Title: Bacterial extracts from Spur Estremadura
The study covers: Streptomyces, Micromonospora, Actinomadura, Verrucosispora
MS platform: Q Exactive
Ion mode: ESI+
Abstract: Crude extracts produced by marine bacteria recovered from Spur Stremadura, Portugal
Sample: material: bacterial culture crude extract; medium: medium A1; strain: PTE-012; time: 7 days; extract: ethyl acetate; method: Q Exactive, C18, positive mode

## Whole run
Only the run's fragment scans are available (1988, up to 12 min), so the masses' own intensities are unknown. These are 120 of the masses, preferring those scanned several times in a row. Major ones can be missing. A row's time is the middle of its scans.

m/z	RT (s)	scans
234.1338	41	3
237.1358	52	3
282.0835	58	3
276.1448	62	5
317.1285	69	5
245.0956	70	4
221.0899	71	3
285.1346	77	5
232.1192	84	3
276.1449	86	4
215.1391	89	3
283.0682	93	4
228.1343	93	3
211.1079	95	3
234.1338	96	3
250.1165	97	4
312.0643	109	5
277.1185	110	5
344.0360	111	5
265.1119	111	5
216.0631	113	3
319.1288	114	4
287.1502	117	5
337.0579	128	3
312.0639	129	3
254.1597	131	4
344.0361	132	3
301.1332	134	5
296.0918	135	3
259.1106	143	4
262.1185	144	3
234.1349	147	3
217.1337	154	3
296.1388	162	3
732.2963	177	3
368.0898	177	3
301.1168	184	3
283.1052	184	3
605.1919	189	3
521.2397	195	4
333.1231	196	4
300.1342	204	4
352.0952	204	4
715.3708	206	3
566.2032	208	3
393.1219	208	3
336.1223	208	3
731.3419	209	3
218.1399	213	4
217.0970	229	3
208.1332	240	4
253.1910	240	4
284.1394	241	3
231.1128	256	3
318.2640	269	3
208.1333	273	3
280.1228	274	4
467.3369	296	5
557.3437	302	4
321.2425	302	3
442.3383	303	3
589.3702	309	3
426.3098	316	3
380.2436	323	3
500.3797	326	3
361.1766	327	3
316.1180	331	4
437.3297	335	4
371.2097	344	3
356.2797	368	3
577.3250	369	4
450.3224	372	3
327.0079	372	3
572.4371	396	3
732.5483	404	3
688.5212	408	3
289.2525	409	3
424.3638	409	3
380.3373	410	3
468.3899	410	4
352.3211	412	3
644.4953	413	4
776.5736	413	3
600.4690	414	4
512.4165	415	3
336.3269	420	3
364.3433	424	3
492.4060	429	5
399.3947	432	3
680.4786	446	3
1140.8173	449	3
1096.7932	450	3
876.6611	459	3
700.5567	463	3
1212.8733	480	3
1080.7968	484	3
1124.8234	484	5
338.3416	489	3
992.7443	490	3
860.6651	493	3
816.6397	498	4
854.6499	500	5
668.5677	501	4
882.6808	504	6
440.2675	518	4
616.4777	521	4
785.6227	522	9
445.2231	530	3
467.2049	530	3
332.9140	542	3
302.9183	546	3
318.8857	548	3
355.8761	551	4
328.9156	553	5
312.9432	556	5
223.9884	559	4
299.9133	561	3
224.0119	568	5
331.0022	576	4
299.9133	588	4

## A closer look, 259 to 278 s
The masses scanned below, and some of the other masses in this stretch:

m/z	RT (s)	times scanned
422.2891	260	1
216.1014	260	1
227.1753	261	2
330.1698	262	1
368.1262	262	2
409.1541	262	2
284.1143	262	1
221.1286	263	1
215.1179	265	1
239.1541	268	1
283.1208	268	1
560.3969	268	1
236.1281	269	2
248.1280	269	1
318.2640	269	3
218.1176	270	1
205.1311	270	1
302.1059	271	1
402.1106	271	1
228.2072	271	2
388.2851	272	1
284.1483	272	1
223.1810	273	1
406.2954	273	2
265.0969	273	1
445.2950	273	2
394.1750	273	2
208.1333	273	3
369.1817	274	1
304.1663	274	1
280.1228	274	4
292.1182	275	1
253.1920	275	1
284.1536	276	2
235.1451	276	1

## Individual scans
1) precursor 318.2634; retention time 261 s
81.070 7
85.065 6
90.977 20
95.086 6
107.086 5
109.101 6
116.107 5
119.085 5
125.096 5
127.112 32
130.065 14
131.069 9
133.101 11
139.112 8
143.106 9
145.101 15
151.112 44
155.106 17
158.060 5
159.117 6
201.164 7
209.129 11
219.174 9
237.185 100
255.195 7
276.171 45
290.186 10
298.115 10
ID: Ion C17H36NO4+, likely [M+NH4]+ of C17H32O4; structure open.
Peaks: 81.070 = C6H9+; 85.065 = C5H9O+; 95.086 = C7H11+; 107.086 = C8H11+; 109.101 = C8H13+; 119.085 = C9H11+; 125.096 = C8H13O+; 127.112 = C8H15O+ (C9H21NO3 lost); 133.101 = C10H13+; 139.112 = C9H15O+; 143.106 = C8H15O2+ (C9H21NO2 lost); 145.101 = C11H13+; 151.112 = C10H15O+; 155.106 = C9H15O2+; 159.117 = C12H15+; 201.164 = C15H21+; 219.174 = C15H23O+; 237.185 = C15H25O2+; 255.195 = C15H27O3+

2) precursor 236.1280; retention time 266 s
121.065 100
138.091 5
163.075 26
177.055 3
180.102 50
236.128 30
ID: Ion C13H18NO3+, likely [M+H]+ of C13H17NO3; structure open.
Candidates for C13H17NO3 [M+H]+, with the chance of each: 12% CCC(=O)NCCc1ccc(OC(C)=O)cc1 (in silico); 88% something else
Peaks: 121.065 = C8H9O+ (C5H9NO2 lost); 138.091 = C8H12NO+ (C5H6O2 lost); 163.075 = C10H11O2+ (C3H7NO lost); 180.102 = C10H14NO2+ (C3H4O lost); 236.128 = C13H18NO3+ precursor

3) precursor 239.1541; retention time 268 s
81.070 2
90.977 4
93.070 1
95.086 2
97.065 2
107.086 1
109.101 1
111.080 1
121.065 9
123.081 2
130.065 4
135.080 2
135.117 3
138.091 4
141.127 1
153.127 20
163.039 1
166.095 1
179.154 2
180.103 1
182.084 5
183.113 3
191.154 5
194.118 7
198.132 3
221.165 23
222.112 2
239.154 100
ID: Low-mass fragments fit 135.117 C10H15+, 130.065 C9H8N+, 107.086 C8H11+, 95.086 C7H11+, 93.070 C7H9+, 81.070 C6H9+. Often a marker: 130.065 (indole methylene); isomers are possible.

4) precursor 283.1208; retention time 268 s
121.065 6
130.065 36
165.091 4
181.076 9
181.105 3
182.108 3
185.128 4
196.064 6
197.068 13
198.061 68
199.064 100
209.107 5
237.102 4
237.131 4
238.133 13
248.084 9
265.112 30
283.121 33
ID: Low-mass fragments fit 130.065 C9H8N+. Often a marker: 130.065 (indole methylene); isomers are possible. Ranked ion formulas (unconfirmed): C13H20N2O3P+, score 0.11.

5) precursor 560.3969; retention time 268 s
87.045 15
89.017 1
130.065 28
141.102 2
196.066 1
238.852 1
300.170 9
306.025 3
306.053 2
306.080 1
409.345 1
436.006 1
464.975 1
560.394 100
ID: Low-mass fragments fit 130.065 C9H8N+, 87.045 C4H7O2+. Often a marker: 130.065 (indole methylene); isomers are possible.

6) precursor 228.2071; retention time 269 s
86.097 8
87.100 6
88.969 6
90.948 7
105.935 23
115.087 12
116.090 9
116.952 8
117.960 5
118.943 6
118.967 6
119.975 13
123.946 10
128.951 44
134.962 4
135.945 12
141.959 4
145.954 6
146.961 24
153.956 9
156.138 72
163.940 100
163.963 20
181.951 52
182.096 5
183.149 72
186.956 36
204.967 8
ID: Likely inorganic or metal-containing ion.

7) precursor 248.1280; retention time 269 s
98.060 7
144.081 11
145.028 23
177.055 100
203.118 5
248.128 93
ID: Ion C14H18NO3+, likely [M+H]+ of C14H17NO3; structure open. Likely class: Cinnamic acids and derivatives.
Candidates for C14H17NO3 [M+H]+, with the chance of each: 48% COc1cc(C=CC(=O)N2CCCC2)ccc1O; 52% something else
Peaks: 98.060 = C5H8NO+ (C9H10O2 lost); 144.081 = C10H10N+ (C4H8O3 lost); 145.028 = C9H5O2+ (C5H13NO lost); 177.055 = C10H9O3+ (C4H9N lost); 248.128 = C14H18NO3+ precursor

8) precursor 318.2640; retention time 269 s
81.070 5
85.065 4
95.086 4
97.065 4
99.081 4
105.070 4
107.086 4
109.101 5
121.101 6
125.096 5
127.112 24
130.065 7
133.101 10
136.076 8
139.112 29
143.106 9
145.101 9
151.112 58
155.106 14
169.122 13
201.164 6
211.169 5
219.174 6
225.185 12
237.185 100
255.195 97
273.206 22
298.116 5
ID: Ion C17H36NO4+, likely [M+NH4]+ of C17H32O4; structure open.
Peaks: 81.070 = C6H9+; 85.065 = C5H9O+; 95.086 = C7H11+; 107.086 = C8H11+; 109.101 = C8H13+; 121.101 = C9H13+; 125.096 = C8H13O+; 127.112 = C8H15O+ (C9H21NO3 lost); 133.101 = C10H13+; 139.112 = C9H15O+; 143.106 = C8H15O2+ (C9H21NO2 lost); 145.101 = C11H13+; 151.112 = C10H15O+; 155.106 = C9H15O2+; 169.122 = C10H17O2+; 201.164 = C15H21+; 219.174 = C15H23O+; 225.185 = C14H25O2+; 237.185 = C15H25O2+; 255.195 = C15H27O3+; 273.206 = C15H29O4+ (C2H7N lost)

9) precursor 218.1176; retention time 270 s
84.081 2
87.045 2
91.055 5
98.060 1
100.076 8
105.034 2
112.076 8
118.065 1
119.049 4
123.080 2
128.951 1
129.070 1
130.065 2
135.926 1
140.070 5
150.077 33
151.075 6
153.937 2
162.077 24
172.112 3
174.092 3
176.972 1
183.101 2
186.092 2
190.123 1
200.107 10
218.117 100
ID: Ion C13H16NO2+, likely [M+H]+ of C13H15NO2; structure open.

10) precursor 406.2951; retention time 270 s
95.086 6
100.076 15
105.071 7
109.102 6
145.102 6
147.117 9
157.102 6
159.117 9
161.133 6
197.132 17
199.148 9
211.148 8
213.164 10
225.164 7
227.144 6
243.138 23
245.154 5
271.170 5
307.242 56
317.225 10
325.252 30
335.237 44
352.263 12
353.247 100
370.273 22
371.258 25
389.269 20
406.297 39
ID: Composition C24H40NO4+; not identified further.
Peaks: 95.086 = C7H11+; 100.076 = C5H10NO+; 105.071 = C8H9+; 109.102 = C8H13+; 145.102 = C11H13+; 147.117 = C11H15+; 157.102 = C12H13+; 159.117 = C12H15+; 161.133 = C12H17+; 197.132 = C15H17+; 199.148 = C15H19+; 211.148 = C16H19+; 213.164 = C16H21+ (C8H19NO4 lost); 245.154 = C16H21O2+ (C8H19NO2 lost); 307.242 = C23H31+; 317.225 = C24H29+; 325.252 = C23H33O+; 335.237 = C24H31O+; 352.263 = C24H34NO+ (3 H2O lost); 353.247 = C24H33O2+ (2 H2O + NH3 lost); 370.273 = C24H36NO2+ (2 H2O lost); 371.258 = C24H35O3+ (H2O + NH3 lost); 389.269 = C24H37O4+ (NH3 lost); 406.297 = C24H40NO4+ precursor

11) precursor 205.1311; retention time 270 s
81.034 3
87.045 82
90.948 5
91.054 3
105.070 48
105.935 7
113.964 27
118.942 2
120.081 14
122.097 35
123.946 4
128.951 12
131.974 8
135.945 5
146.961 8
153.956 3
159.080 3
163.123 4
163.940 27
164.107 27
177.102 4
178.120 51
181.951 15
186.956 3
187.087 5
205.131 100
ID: Likely inorganic or metal-containing ion. A better scan would help confirm this.

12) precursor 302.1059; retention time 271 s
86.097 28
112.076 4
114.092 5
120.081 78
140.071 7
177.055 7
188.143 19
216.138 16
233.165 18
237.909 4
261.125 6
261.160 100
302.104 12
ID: Composition C12H17N5NaOS+; not identified further. This ion alone may not settle the call. Some main peaks are unassigned, so the spectrum may be mixed.

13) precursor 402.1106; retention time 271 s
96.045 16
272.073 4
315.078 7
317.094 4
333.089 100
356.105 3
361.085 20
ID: Low-mass fragments fit 96.045 C5H6NO+. Ranked ion formulas (unconfirmed): C19H20N3O5S+, score 0.49.

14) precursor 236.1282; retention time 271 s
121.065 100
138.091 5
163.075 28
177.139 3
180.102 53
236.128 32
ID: Ion C13H18NO3+, likely [M+H]+ of C13H17NO3; structure open.
Candidates for C13H17NO3 [M+H]+, with the chance of each: 12% CCC(=O)NCCc1ccc(OC(C)=O)cc1 (in silico); 88% something else
Peaks: 121.065 = C8H9O+ (C5H9NO2 lost); 138.091 = C8H12NO+ (C5H6O2 lost); 163.075 = C10H11O2+ (C3H7NO lost); 180.102 = C10H14NO2+ (C3H4O lost); 236.128 = C13H18NO3+ precursor

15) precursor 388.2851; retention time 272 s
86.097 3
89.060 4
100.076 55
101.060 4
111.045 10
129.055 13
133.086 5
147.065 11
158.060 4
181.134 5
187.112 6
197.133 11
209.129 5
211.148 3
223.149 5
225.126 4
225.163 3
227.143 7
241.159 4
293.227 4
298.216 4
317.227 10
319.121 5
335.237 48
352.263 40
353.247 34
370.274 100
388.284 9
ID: Ion formula probably C24H38NO3+.
Candidates, with the chance of each: 11% CC(CCC(N)=O)C1CCC2C3C(=O)CC4CC(O)CCC4(C)C3CC(O)C12C as [M+H-H2O]+ (in silico); 4% CC(CCC(N)=O)C1CCC2C3CCC4CC(=O)CCC4(C)C3CC(=O)C12C as [M+H]+; 85% something else
Peaks: 100.076 = C5H10NO+; 101.060 = C5H9O2+; 111.045 = C6H7O2+; 129.055 = C6H9O3+; 187.112 = C13H15O+; 197.133 = C15H17+ (C9H21NO3 lost); 227.143 = C16H19O+ (C8H19NO2 lost); 298.216 = C20H28NO+ (C4H10O2 lost); 317.227 = C24H29+; 335.237 = C24H31O+ (2 H2O + NH3 lost); 352.263 = C24H34NO+ (2 H2O lost); 353.247 = C24H33O2+ (H2O + NH3 lost); 370.274 = C24H36NO2+ (H2O lost); 388.284 = C24H38NO3+ precursor

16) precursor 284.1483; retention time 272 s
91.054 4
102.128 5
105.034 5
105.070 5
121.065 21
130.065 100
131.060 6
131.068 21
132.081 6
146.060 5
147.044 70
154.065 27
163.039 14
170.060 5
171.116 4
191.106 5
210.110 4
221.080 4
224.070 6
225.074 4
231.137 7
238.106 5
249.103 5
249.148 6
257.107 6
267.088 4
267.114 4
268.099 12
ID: Low-mass fragments fit 132.081 C9H10N+, 131.060 C8H7N2+, 130.065 C9H8N+. Often a marker: 130.065 (indole methylene); isomers are possible. Ranked ion formulas (unconfirmed): C14H22NO5+, score 0.17.

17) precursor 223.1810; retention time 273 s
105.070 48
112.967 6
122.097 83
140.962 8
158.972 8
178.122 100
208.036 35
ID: Ion C13H23N2O+, likely [M+NH4]+ of C13H19NO; structure open.
Candidates for C13H19NO [M+NH4]+, with the chance of each: 6% N-(2-phenylethyl)pentanamide, CCCCC(=O)NCCc1ccccc1; 4% 3-methyl-n-(2-phenylethyl)butanamide, CC(C)CC(=O)NCCc1ccccc1; 90% something else
Peaks: 105.070 = C8H9+ (C5H14N2O lost); 122.097 = C8H12N+ (C5H11NO lost); 178.122 = C11H16NO+ (C2H7N lost)

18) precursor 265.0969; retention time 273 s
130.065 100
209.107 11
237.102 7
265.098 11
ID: Ion formula probably C16H13N2O2+.
Peaks: 130.065 = C9H8N+ (C7H5NO2 lost); 209.107 = C14H13N2+ (C2O2 lost); 237.102 = C15H13N2O+ (CO lost); 265.098 = C16H13N2O2+ precursor

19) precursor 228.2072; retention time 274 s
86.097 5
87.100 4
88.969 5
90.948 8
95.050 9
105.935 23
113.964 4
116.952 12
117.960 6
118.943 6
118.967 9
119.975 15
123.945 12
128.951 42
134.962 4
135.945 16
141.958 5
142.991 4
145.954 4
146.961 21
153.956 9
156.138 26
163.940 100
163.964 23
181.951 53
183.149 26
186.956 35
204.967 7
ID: Likely inorganic or metal-containing ion.

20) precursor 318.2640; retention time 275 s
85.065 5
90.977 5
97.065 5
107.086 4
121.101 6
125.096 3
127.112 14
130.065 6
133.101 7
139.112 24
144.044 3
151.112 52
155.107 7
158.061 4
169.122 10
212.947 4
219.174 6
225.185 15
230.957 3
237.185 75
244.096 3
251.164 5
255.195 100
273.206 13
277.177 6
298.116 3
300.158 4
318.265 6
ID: Ion C17H36NO4+, likely [M+NH4]+ of C17H32O4; structure open.
Peaks: 85.065 = C5H9O+; 97.065 = C6H9O+; 121.101 = C9H13+; 127.112 = C8H15O+ (C9H21NO3 lost); 133.101 = C10H13+; 139.112 = C9H15O+; 151.112 = C10H15O+; 155.107 = C9H15O2+; 169.122 = C10H17O2+; 219.174 = C15H23O+; 225.185 = C14H25O2+; 237.185 = C15H25O2+; 255.195 = C15H27O3+; 273.206 = C15H29O4+ (C2H7N lost); 318.265 = C17H36NO4+ precursor

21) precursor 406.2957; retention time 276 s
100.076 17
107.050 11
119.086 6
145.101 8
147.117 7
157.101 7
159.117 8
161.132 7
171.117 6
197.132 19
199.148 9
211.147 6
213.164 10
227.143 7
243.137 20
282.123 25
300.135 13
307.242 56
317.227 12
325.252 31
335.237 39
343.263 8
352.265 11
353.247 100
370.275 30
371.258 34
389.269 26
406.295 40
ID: Composition C24H40NO4+; not identified further. Likely class: Steroids and steroid derivatives.
Peaks: 100.076 = C5H10NO+; 107.050 = C7H7O+; 119.086 = C9H11+; 145.101 = C11H13+; 147.117 = C11H15+; 157.101 = C12H13+; 159.117 = C12H15+; 161.132 = C12H17+; 171.117 = C13H15+; 197.132 = C15H17+; 199.148 = C15H19+; 211.147 = C16H19+; 213.164 = C16H21+ (C8H19NO4 lost); 307.242 = C23H31+; 317.227 = C24H29+; 325.252 = C23H33O+; 335.237 = C24H31O+; 343.263 = C23H35O2+ (CH5NO2 lost); 352.265 = C24H34NO+ (3 H2O lost); 353.247 = C24H33O2+ (2 H2O + NH3 lost); 370.275 = C24H36NO2+ (2 H2O lost); 371.258 = C24H35O3+ (H2O + NH3 lost); 389.269 = C24H37O4+ (NH3 lost); 406.295 = C24H40NO4+ precursor

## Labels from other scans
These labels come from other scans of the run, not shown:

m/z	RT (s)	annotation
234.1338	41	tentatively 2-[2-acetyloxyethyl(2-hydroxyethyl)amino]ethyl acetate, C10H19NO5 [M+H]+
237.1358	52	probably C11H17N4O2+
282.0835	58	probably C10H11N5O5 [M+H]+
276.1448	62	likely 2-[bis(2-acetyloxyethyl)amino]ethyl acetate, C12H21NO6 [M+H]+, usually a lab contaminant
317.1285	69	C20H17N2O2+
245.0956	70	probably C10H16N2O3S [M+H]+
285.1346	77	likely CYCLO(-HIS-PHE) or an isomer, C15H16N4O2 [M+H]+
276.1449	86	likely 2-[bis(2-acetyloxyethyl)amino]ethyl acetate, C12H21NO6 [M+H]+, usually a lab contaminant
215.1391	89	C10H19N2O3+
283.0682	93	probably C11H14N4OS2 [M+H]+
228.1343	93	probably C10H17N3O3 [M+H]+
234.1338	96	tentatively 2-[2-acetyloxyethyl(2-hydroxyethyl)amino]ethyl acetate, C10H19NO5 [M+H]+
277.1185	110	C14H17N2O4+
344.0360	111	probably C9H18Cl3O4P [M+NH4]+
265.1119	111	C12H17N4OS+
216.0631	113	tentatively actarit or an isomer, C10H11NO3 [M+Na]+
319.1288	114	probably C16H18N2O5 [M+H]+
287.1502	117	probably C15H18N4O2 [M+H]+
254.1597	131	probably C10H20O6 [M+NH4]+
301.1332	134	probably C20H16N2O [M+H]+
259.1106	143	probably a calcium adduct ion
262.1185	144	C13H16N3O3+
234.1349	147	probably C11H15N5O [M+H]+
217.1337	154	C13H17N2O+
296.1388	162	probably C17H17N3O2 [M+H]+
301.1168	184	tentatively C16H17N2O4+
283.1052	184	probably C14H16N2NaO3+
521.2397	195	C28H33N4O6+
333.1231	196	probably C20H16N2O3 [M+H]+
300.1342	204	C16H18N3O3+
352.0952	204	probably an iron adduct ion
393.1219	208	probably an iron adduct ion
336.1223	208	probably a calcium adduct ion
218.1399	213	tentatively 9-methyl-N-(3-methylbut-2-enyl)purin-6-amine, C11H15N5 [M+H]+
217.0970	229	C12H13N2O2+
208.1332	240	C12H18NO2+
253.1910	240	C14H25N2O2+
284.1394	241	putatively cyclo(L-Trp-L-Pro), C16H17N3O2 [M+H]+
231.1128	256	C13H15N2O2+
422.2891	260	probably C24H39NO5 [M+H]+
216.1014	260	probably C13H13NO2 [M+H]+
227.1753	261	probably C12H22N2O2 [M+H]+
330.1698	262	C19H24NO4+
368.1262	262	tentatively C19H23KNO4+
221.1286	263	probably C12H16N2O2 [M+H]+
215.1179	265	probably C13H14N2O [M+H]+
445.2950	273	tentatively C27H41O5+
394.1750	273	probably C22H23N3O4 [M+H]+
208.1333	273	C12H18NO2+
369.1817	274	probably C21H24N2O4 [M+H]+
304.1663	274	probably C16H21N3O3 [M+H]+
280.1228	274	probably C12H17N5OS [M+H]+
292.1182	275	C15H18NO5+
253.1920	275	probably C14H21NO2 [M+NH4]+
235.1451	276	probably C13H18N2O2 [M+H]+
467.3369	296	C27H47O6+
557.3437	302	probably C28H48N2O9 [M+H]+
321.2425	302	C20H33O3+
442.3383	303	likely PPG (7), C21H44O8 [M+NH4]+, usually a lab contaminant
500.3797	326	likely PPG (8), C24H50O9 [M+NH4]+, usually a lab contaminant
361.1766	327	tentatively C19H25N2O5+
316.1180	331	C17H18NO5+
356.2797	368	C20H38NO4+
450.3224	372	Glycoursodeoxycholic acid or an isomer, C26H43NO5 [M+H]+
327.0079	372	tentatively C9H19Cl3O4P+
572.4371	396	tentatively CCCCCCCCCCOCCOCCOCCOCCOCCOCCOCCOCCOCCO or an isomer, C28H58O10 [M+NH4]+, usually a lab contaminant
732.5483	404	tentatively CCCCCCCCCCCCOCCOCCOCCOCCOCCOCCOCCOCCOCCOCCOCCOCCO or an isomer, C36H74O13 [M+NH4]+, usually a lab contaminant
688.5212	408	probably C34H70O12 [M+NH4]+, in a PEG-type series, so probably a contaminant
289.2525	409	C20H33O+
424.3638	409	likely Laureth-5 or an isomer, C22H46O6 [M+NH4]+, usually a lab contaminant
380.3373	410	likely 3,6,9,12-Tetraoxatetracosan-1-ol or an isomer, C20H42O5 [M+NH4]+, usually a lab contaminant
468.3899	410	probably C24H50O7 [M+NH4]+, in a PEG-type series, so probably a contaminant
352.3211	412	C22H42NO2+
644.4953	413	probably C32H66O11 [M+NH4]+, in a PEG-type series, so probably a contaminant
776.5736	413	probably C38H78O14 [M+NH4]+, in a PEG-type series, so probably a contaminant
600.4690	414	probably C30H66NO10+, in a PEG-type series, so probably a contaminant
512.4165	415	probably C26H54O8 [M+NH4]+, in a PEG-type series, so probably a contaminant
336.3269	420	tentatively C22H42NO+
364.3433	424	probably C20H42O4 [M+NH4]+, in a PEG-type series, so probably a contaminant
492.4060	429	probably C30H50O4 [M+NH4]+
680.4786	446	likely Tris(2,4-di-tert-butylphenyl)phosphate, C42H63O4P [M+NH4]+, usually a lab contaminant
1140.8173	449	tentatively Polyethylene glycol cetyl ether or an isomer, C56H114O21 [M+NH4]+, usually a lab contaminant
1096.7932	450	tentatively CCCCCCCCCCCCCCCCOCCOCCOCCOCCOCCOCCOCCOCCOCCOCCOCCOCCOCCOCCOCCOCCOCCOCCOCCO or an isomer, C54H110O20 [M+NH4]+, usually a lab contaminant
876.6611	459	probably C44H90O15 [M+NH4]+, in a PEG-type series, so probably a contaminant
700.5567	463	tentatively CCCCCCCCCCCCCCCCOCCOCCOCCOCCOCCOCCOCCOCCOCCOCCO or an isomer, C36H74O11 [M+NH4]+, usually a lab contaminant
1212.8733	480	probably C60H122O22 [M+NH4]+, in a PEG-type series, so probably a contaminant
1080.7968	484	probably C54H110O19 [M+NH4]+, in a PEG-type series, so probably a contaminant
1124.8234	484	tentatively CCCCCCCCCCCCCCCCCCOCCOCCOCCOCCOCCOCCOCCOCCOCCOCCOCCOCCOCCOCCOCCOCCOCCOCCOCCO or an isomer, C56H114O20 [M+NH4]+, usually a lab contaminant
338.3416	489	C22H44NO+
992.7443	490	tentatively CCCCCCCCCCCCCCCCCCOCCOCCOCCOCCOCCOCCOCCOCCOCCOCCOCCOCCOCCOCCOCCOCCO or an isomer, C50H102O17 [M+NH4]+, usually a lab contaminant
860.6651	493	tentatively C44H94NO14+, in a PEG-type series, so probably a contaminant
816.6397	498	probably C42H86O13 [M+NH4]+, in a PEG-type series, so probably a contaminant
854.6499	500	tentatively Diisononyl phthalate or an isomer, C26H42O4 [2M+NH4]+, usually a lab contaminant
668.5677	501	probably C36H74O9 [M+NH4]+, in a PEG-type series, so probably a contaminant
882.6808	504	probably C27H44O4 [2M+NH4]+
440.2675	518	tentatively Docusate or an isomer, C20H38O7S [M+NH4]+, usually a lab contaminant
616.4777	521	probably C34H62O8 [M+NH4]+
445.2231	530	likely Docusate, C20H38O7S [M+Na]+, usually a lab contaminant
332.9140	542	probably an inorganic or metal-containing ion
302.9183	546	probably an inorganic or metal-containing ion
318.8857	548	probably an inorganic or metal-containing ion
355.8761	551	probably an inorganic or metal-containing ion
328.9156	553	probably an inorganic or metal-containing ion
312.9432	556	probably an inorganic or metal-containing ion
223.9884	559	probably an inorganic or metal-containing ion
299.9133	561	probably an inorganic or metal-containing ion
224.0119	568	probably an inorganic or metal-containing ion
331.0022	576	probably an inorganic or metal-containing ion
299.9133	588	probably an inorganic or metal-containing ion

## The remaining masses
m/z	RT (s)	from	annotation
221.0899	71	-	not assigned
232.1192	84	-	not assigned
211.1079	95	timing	probably [M+H-NH3]+ of the molecule that gives 228.1343 (C10H17N3O3)
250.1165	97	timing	probably [M+Na]+ of the molecule that gives 228.1343 (C10H17N3O3)
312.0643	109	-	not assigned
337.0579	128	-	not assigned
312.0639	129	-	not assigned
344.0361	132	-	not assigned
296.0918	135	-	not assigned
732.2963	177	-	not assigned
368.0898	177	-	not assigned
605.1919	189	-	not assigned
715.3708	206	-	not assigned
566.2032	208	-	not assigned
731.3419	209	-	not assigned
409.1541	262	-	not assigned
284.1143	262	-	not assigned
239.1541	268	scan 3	not assigned
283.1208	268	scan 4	not assigned
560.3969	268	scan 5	not assigned
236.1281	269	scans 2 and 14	probably C13H17NO3 [M+H]+
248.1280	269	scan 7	probably C14H17NO3 [M+H]+
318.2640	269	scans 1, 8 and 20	probably C17H32O4 [M+NH4]+
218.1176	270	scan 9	probably C13H15NO2 [M+H]+
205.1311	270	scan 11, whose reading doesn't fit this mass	not assigned
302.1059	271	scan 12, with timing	probably [M+Na]+ of the molecule that gives 280.1228 (C12H17N5OS)
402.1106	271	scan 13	not assigned
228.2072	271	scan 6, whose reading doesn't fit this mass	not assigned
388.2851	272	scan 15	tentatively C24H38NO3+
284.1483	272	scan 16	not assigned
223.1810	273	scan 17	probably C13H19NO [M+NH4]+
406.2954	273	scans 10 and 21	C24H40NO4+
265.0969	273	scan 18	tentatively C16H13N2O2+
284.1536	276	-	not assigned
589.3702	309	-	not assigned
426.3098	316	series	probably a PEG-type polymer or detergent, one of a series with steps of C2H4O
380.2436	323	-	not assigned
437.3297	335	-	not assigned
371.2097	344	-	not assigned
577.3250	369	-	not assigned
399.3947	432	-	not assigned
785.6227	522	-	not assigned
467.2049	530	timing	probably [M+2Na-H]+ of the molecule that gives 445.2231 (likely Docusate), usually a lab contaminant

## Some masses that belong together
- At 93 s, 3 masses probably come from one molecule, C10H17N3O3: 228.1343 [M+H]+, 250.1165 [M+Na]+ and 211.1079 [M+H-NH3]+.
- At 274 s, 2 masses probably come from one molecule, C12H17N5OS: 280.1228 [M+H]+ and 302.1059 [M+Na]+.
- At 530 s, 2 masses probably come from one molecule, likely Docusate (C20H38O7S), usually a lab contaminant: 445.2231 [M+Na]+ and 467.2049 [M+2Na-H]+.